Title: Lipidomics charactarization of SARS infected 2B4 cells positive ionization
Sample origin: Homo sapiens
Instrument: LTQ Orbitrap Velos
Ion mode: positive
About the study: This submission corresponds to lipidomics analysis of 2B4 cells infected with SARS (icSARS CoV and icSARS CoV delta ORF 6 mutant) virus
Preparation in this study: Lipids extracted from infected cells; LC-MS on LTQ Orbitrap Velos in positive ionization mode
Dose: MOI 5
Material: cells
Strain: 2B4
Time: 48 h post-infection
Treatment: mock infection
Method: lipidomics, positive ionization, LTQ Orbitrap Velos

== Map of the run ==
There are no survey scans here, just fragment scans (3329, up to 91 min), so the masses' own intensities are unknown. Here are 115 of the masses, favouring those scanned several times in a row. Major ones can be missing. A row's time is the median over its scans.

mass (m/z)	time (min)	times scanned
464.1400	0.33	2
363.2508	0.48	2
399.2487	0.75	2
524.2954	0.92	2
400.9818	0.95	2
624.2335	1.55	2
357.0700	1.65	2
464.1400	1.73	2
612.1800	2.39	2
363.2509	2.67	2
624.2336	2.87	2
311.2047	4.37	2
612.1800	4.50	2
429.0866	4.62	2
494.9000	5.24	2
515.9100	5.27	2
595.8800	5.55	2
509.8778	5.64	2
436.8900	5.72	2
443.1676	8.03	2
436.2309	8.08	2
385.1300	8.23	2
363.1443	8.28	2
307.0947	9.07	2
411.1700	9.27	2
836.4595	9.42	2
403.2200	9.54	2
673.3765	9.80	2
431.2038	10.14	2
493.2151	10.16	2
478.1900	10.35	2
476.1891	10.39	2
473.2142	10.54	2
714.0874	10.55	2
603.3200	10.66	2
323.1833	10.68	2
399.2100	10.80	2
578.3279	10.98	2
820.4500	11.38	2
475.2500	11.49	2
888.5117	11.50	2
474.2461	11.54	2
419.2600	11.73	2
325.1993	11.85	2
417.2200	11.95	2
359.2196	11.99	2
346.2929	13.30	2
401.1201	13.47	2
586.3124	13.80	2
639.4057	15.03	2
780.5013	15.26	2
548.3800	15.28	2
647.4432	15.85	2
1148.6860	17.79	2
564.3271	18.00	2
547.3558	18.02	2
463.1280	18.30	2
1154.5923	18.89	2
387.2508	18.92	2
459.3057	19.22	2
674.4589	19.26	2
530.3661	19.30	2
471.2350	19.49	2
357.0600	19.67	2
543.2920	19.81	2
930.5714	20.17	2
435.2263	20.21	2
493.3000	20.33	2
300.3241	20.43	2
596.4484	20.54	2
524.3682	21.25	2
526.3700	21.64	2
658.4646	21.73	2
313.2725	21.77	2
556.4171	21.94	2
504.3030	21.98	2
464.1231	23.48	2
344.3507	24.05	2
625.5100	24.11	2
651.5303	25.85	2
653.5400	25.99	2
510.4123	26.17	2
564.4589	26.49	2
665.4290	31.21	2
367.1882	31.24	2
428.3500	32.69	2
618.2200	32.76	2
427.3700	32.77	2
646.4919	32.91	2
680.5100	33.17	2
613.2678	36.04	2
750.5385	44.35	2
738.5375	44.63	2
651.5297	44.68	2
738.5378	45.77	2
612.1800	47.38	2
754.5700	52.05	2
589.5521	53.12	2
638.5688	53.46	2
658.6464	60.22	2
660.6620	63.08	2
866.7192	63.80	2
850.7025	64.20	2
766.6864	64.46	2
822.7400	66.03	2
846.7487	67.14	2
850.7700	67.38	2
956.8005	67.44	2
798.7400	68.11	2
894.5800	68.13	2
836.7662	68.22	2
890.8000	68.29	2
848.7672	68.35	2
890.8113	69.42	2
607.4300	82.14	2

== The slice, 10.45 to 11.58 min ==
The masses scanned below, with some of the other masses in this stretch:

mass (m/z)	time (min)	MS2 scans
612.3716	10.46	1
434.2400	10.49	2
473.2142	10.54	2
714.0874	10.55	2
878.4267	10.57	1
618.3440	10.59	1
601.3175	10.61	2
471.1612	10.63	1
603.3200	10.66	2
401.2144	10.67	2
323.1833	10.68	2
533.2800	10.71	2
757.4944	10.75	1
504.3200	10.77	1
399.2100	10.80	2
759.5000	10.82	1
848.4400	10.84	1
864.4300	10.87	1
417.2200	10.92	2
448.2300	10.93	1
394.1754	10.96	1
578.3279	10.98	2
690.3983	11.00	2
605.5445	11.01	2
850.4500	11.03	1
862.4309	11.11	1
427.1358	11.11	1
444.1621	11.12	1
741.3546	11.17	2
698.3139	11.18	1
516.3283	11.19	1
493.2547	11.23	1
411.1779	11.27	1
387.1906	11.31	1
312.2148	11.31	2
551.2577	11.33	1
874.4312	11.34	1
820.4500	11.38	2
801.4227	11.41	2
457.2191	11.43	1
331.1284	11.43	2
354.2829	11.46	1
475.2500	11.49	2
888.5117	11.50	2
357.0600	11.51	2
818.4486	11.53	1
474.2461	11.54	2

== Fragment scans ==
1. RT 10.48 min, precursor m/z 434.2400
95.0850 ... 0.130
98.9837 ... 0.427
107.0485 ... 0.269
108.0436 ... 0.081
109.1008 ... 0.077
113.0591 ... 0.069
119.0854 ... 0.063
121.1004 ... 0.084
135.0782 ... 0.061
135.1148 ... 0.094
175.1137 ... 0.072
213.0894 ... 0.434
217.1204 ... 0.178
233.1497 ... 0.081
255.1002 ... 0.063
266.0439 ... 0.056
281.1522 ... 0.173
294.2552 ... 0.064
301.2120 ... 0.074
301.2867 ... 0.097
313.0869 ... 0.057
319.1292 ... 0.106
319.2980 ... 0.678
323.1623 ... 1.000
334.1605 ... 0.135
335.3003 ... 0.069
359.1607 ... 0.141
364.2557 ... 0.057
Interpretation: By mass alone: 121.1004 C9H13+, 119.0854 C9H11+, 113.0591 C6H9O2+, 109.1008 C8H13+, 107.0485 C7H7O+, 95.0850 C7H11+. No confident formula. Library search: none.

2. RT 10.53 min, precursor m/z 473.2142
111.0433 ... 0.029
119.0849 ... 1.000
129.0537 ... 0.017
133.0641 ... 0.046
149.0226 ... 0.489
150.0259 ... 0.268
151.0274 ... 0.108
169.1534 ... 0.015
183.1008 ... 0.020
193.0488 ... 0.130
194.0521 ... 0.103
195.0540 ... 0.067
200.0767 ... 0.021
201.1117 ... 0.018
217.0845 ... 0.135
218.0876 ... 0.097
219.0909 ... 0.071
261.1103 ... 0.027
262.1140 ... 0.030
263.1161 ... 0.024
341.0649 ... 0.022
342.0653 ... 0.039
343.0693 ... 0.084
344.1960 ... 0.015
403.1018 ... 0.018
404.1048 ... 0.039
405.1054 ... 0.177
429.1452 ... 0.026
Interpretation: Tentative composition C26H33O8+. Confidence 0.59.
Assigned peaks: 119.0849 = C9H11+ | 133.0641 = C9H9O+ | 149.0226 = C8H5O3+ | 193.0488 = C10H9O4+ | 217.0845 = C13H13O3+

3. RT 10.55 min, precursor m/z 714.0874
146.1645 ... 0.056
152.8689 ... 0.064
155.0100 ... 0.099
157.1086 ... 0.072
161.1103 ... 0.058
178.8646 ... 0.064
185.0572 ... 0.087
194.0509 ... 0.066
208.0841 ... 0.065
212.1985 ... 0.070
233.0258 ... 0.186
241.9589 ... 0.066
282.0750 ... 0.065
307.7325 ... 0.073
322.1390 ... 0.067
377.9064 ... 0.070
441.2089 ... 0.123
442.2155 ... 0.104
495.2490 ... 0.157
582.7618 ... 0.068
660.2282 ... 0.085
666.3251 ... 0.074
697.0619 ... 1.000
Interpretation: Ion C36H28NO9S3+, likely [M+NH4]+ of C36H24O9S3; structure open. This scan alone may not settle the call. Confidence 0.72.
Candidates for C36H24O9S3 [M+NH4]+, with the chance of each: O=S1(=O)c2ccc(cc2)Oc2ccc(cc2)S(=O)(=O)c2ccc(cc2)Oc2ccc(cc2)S(=O)(=O)c2ccc(cc2)Oc2ccc1cc2 0.27 | something else 0.73
Assigned peaks: 233.0258 = C12H9O3S+ | 241.9589 = C4H4NO9S+ | 282.0750 = C16H12NO4+ | 697.0619 = C36H25O9S3+ loss of NH3

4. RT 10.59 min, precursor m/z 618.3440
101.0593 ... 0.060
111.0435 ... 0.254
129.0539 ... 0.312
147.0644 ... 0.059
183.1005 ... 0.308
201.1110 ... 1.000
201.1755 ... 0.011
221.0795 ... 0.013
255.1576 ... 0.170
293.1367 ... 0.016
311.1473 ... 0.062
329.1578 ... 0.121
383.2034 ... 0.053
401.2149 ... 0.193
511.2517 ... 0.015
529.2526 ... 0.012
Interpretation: (AA-BD)3 cyclic, O=C1CCCCC(=O)OCCCCOC(=O)CCCCC(=O)OCCCCOC(=O)CCCCC(=O)OCCCCO1 or a close isomer (C30H48O12, [M+NH4]+). Confidence 0.93. Class: Carboxylic acids and derivatives.
Candidates for C30H48O12 [M+NH4]+, with the chance of each: (AA-BD)3 cyclic, O=C1CCCCC(=O)OCCCCOC(=O)CCCCC(=O)OCCCCOC(=O)CCCCC(=O)OCCCCO1 0.41 | something else 0.59
Assigned peaks: 101.0593 = C5H9O2+ | 111.0435 = C6H7O2+ | 129.0539 = C6H9O3+ | 147.0644 = C6H11O4+ | 183.1005 = C10H15O3+ | 201.1110 = C10H17O4+ | 255.1576 = C14H23O4+ | 311.1473 = C16H23O6+ | 329.1578 = C16H25O7+ | 383.2034 = C20H31O7+ | 401.2149 = C20H33O8+

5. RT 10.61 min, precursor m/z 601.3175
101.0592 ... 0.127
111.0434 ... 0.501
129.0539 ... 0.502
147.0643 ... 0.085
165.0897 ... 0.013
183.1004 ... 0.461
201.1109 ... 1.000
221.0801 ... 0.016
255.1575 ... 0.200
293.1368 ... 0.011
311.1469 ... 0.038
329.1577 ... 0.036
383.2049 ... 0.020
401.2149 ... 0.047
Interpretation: Elutes with scan 4, and together they fit one molecule, C30H48O12, as [M+NH4]+ there and [M+H]+ here. Likely (AA-BD)3 cyclic, O=C1CCCCC(=O)OCCCCOC(=O)CCCCC(=O)OCCCCOC(=O)CCCCC(=O)OCCCCO1 or a close isomer (C30H48O12, [M+H]+). Confidence 0.77. Class: Carboxylic acids and derivatives.
Candidates for C30H48O12 [M+H]+, with the chance of each: (AA-BD)3 cyclic, O=C1CCCCC(=O)OCCCCOC(=O)CCCCC(=O)OCCCCOC(=O)CCCCC(=O)OCCCCO1 0.40 | something else 0.60
Assigned peaks: 101.0592 = C5H9O2+ | 111.0434 = C6H7O2+ | 129.0539 = C6H9O3+ | 147.0643 = C6H11O4+ | 183.1004 = C10H15O3+ | 201.1109 = C10H17O4+ | 255.1575 = C14H23O4+ | 401.2149 = C20H33O8+

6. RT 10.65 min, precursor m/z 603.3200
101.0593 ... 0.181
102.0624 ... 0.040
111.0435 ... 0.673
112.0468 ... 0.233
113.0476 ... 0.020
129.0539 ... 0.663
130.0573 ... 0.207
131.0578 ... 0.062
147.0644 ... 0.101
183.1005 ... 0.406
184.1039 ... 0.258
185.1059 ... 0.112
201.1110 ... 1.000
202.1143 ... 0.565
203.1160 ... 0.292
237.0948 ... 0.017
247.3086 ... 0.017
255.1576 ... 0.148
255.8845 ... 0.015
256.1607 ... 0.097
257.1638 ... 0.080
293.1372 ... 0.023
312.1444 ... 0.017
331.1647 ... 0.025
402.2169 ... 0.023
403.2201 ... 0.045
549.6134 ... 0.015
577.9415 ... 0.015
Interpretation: By mass alone: 129.0539 C6H9O3+, 111.0435 C6H7O2+, 101.0593 C5H9O2+. No confident formula. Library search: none.

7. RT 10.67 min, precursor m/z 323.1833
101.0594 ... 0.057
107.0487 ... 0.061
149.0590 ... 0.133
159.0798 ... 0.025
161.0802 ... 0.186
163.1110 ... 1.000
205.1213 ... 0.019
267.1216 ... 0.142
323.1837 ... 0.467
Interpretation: Tentative composition C18H27O5+. Confidence 0.60.
Candidates for C18H26O5 [M+H]+, with the chance of each: CC(C)(C)c1cc(CCC(=O)OCC2(CO)COC2)ccc1O (in silico) 0.14 | something else 0.86
Assigned peaks: 101.0594 = C5H9O2+ | 107.0487 = C7H7O+ | 149.0590 = C9H9O2+ | 161.0802 = C7H13O4+ | 163.1110 = C11H15O+ | 267.1216 = C14H19O5+ loss of C4H8 | 323.1837 = C18H27O5+ (precursor)

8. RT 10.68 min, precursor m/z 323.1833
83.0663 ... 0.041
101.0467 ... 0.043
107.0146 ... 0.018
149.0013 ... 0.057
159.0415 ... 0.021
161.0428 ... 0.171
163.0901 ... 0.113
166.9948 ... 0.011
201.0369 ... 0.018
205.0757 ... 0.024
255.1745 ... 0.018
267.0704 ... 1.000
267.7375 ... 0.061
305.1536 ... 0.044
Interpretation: Tentative composition C18H27O5+. This scan alone may not settle the call. Much of the strong signal is not assigned to this ion.

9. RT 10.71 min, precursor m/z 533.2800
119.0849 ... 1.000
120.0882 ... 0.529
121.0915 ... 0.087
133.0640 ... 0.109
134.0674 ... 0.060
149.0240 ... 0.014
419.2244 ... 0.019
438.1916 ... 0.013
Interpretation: By mass alone: 119.0849 C9H11+. Ranked ion formulas (unconfirmed): C26H42N2NaO8+, score 0.20. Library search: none.

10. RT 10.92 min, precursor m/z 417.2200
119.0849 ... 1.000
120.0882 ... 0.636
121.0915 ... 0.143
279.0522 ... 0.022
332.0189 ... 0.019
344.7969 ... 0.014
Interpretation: By mass alone: 119.0849 C9H11+. Ranked ion formulas (unconfirmed): C19H33N2O8+, score 0.19. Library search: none.

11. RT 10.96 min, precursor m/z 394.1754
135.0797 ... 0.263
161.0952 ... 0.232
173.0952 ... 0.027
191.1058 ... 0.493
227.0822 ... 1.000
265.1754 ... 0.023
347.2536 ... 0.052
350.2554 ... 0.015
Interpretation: [M+NH4]+, C21H25ClO4, CC(C)(c1ccc(OCC(O)CCl)cc1)c1ccc(OCC2CO2)cc1, Bisphenol A (3-chloro-2-hydroxypropyl) glycidyl ether [level 2].
Assigned peaks: 135.0797 = C9H11O+ | 161.0952 = C11H13O+ | 173.0952 = C12H13O+ | 191.1058 = C12H15O2+ | 227.0822 = C12H16ClO2+

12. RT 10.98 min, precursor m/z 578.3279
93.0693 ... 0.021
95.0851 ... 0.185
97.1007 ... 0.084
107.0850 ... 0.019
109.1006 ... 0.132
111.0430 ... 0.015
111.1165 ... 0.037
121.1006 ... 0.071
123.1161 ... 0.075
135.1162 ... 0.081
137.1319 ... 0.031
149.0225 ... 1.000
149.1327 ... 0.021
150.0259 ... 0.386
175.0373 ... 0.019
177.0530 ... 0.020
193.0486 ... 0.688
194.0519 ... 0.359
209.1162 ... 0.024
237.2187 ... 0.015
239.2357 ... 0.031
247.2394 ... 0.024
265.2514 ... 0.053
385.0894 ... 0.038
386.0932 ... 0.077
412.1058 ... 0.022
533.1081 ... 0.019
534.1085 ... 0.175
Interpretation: By mass alone: 135.1162 C10H15+, 123.1161 C9H15+, 121.1006 C9H13+, 109.1006 C8H13+, 97.1007 C7H13+, 95.0851 C7H11+. No confident formula. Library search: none.

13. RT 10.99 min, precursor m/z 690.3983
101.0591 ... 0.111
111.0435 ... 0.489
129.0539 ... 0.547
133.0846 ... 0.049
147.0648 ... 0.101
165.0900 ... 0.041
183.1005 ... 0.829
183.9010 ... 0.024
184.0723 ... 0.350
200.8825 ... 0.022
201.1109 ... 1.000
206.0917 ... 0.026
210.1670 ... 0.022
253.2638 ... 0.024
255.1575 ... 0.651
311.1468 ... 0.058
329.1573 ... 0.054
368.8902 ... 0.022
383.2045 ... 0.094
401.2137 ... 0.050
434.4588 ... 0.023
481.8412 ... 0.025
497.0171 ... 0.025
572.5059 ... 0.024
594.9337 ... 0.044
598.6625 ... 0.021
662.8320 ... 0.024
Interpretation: By mass alone: 129.0539 C6H9O3+, 111.0435 C6H7O2+, 101.0591 C5H9O2+. No confident formula. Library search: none.

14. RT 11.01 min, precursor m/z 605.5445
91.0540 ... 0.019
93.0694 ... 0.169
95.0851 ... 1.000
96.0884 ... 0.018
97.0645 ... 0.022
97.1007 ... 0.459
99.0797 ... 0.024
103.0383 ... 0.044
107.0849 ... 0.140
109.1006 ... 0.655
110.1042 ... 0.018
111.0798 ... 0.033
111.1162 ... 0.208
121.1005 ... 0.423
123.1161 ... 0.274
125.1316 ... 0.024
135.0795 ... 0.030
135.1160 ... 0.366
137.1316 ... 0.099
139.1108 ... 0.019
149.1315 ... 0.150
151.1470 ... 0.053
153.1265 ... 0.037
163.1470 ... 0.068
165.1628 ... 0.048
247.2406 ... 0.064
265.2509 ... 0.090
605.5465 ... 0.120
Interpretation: Ion formula C39H73O4+; adduct and structure open. Confidence 0.96. Class: Glycerolipids.
Assigned peaks: 93.0694 = C7H9+ | 95.0851 = C7H11+ | 97.1007 = C7H13+ | 103.0383 = C4H7O3+ | 107.0849 = C8H11+ | 109.1006 = C8H13+ | 111.1162 = C8H15+ | 121.1005 = C9H13+ | 123.1161 = C9H15+ | 135.1160 = C10H15+ | 137.1316 = C10H17+ | 149.1315 = C11H17+ | 151.1470 = C11H19+ | 163.1470 = C12H19+ | 165.1628 = C12H21+ | 247.2406 = C18H31+ | 265.2509 = C18H33O+ | 605.5465 = C39H73O4+ (precursor)

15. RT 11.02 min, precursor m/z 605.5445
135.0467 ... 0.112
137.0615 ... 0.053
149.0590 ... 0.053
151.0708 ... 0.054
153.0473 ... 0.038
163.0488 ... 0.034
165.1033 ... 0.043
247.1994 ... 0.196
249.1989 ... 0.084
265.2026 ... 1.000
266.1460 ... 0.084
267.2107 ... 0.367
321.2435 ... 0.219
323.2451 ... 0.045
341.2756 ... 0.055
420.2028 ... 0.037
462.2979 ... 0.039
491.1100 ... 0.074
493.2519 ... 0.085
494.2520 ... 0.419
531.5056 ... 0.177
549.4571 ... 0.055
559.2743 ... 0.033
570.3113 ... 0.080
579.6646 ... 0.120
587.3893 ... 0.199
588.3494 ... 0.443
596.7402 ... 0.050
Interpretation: Ion formula C39H73O4+; adduct and structure open. This scan alone may not settle the call.

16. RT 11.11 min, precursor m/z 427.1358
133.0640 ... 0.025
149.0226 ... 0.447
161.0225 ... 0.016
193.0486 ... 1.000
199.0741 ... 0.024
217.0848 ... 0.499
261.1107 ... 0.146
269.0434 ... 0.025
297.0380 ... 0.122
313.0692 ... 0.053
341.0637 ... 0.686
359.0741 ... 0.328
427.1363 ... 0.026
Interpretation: Tentative composition C23H23O8+. Confidence 0.82.
Assigned peaks: 149.0226 = C8H5O3+ | 193.0486 = C10H9O4+ | 217.0848 = C13H13O3+ | 261.1107 = C15H17O4+ | 297.0380 = C16H9O6+ | 313.0692 = C17H13O6+ | 341.0637 = C18H13O7+ loss of C5H10O | 359.0741 = C18H15O8+ loss of C5H8 | 427.1363 = C23H23O8+ (precursor)

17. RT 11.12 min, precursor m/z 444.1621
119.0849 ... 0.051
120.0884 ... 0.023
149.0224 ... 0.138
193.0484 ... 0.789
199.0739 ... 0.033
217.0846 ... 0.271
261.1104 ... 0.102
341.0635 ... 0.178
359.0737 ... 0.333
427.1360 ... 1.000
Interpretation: Ion C23H26NO8+, likely [M+NH4]+ of C23H22O8; structure open. Confidence 0.99.
Candidates for C23H22O8 [M+NH4]+, with the chance of each: O=C1OCCCCCOC(=O)c2ccc(cc2)C(=O)OCCOC(=O)c2ccc1cc2 (in silico) 0.10 | CC1(C)COC(=O)c2ccc(cc2)C(=O)OCCOC(=O)c2ccc(cc2)C(=O)OC1 (in silico) 0.07 | something else 0.83
Assigned peaks: 119.0849 = C9H11+ | 149.0224 = C8H5O3+ | 193.0484 = C10H9O4+ | 217.0846 = C13H13O3+ | 261.1104 = C15H17O4+ | 341.0635 = C18H13O7+ | 359.0737 = C18H15O8+ loss of C5H11N | 427.1360 = C23H23O8+ loss of NH3

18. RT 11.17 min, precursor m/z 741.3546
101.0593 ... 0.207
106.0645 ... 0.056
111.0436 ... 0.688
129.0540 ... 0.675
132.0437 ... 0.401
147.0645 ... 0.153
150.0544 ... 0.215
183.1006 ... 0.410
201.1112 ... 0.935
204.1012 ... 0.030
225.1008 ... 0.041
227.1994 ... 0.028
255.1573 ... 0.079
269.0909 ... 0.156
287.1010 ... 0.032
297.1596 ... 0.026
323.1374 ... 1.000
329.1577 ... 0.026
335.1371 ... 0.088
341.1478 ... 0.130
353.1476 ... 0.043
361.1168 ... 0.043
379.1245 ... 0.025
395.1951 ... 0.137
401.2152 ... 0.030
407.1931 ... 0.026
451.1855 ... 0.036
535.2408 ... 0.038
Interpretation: By mass alone: 129.0540 C6H9O3+, 111.0436 C6H7O2+, 106.0645 C7H8N+, 101.0593 C5H9O2+. Ranked ion formulas (unconfirmed): C39H53N2O12+, score 0.19. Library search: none.

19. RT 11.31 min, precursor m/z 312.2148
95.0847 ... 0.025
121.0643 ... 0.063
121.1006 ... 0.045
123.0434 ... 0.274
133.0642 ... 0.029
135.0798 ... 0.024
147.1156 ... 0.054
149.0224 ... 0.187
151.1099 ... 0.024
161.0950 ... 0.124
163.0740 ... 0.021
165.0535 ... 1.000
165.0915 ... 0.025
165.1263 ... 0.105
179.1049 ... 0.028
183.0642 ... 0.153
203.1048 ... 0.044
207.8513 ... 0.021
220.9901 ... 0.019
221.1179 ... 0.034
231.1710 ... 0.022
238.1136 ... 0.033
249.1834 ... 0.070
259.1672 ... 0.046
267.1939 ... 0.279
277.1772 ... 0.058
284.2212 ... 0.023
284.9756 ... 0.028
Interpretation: Ion C17H30NO4+, likely [M+NH4]+ of C17H26O4; structure open. Confidence 0.86.
Assigned peaks: 121.0643 = C8H9O+ | 121.1006 = C9H13+ | 123.0434 = C7H7O2+ | 147.1156 = C11H15+ | 149.0224 = C8H5O3+ | 161.0950 = C11H13O+ | 165.0535 = C9H9O3+ | 165.1263 = C11H17O+ | 183.0642 = C9H11O4+ | 249.1834 = C16H25O2+ loss of CH5NO2 | 259.1672 = C17H23O2+ loss of 2 H2O + NH3 | 267.1939 = C16H27O3+ loss of CH3NO | 277.1772 = C17H25O3+ loss of H2O + NH3

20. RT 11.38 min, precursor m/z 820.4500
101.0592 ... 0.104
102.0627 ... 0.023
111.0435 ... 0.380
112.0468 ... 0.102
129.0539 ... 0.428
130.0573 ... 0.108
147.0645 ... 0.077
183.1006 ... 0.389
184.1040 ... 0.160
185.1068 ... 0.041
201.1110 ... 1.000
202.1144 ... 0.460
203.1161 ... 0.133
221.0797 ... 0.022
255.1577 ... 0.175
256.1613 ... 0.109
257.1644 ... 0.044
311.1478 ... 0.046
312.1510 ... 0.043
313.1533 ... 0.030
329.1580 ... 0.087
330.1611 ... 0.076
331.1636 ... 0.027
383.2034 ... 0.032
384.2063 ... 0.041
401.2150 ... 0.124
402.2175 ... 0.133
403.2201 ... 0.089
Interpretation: By mass alone: 147.0645 C6H11O4+, 129.0539 C6H9O3+, 111.0435 C6H7O2+, 101.0592 C5H9O2+. No confident formula. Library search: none.

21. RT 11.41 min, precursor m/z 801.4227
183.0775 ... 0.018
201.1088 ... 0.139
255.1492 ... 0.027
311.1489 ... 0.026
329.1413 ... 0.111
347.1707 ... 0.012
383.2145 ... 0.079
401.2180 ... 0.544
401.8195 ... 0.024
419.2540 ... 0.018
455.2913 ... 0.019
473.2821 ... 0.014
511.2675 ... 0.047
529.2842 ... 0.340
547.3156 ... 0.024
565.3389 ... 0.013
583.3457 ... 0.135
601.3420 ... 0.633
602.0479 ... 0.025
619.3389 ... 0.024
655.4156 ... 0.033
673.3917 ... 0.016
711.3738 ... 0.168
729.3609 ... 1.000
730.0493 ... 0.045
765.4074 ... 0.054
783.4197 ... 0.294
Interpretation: Tentative composition C40H65O16+. This scan alone may not settle the call.

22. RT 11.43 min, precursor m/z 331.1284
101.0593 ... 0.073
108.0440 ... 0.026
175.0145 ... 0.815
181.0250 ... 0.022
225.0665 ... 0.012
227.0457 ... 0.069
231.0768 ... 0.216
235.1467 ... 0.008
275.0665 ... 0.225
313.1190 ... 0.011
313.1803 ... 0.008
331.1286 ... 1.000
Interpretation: Tentative composition C15H24O6P+. Confidence 0.50.
Candidates for C15H23O6P [M+H]+, with the chance of each: CCCCOP(=O)(OCC1(CO)COC1)Oc1ccccc1 (in silico) 0.15 | something else 0.85
Assigned peaks: 101.0593 = C5H9O2+ | 175.0145 = C6H8O4P+ | 227.0457 = C10H12O4P+ | 231.0768 = C10H16O4P+ | 275.0665 = C11H16O6P+ loss of C4H8 | 331.1286 = C15H24O6P+ (precursor)

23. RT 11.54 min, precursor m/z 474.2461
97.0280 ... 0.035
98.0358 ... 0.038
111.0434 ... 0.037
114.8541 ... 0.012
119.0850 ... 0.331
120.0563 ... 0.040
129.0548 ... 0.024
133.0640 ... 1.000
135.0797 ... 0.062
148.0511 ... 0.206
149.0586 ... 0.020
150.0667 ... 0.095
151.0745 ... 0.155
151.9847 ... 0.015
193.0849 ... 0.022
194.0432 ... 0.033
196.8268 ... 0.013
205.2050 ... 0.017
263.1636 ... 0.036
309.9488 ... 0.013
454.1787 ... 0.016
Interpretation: Tentative composition C26H36NO7+. This scan alone may not settle the call. Confidence 0.74.
Assigned peaks: 119.0850 = C9H11+ | 133.0640 = C9H9O+ | 135.0797 = C9H11O+ | 148.0511 = C9H8O2+• | 151.0745 = C9H11O2+

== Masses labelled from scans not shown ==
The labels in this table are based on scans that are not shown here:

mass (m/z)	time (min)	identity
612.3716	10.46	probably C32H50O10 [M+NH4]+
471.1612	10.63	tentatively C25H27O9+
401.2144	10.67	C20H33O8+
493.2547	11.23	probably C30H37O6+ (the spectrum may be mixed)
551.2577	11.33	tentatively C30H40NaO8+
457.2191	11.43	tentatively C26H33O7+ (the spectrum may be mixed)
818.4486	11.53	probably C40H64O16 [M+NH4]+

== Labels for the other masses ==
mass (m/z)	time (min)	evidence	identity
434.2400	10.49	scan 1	unassigned
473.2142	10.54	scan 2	tentatively C26H33O8+
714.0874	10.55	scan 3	probably C36H24O9S3 [M+NH4]+
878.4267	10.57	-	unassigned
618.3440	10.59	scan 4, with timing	probably [M+NH4]+ of the molecule that gives 601.3175 (likely (AA-BD)3 cyclic or an isomer), usually a lab contaminant
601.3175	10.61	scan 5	likely (AA-BD)3 cyclic or an isomer, C30H48O12 [M+H]+, usually a lab contaminant
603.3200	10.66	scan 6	unassigned
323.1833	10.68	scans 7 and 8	tentatively C18H27O5+
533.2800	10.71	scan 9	unassigned
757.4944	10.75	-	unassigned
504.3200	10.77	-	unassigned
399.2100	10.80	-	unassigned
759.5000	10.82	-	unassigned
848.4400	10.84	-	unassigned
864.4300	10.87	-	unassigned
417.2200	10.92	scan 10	unassigned
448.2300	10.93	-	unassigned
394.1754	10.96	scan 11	putatively Bisphenol A (3-chloro-2-hydroxypropyl) glycidyl ether, C21H25ClO4 [M+NH4]+, usually a lab contaminant
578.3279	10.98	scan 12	unassigned
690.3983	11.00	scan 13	unassigned
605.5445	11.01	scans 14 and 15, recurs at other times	C39H73O4+ (perhaps background, or a peak's tail)
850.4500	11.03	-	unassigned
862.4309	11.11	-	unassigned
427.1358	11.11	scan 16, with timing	probably [M+H]+ of the molecule that gives 444.1621 (C23H22O8)
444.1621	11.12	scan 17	probably C23H22O8 [M+NH4]+
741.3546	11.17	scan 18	unassigned
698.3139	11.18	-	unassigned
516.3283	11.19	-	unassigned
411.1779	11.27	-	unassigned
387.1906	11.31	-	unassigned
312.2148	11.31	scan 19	probably C17H26O4 [M+NH4]+
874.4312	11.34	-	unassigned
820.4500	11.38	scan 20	unassigned
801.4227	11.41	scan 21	tentatively C40H65O16+
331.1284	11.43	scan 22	tentatively C15H24O6P+
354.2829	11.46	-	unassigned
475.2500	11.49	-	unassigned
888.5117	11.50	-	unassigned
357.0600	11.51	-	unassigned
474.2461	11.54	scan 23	tentatively C26H36NO7+

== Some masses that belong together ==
- At 10.61 min, 2 masses probably come from one molecule, likely (AA-BD)3 cyclic or an isomer (C30H48O12), usually a lab contaminant: 601.3175 [M+H]+ and 618.3440 [M+NH4]+.
- At 11.12 min, 2 masses probably come from one molecule, C23H22O8: 444.1621 [M+NH4]+ and 427.1358 [M+H]+.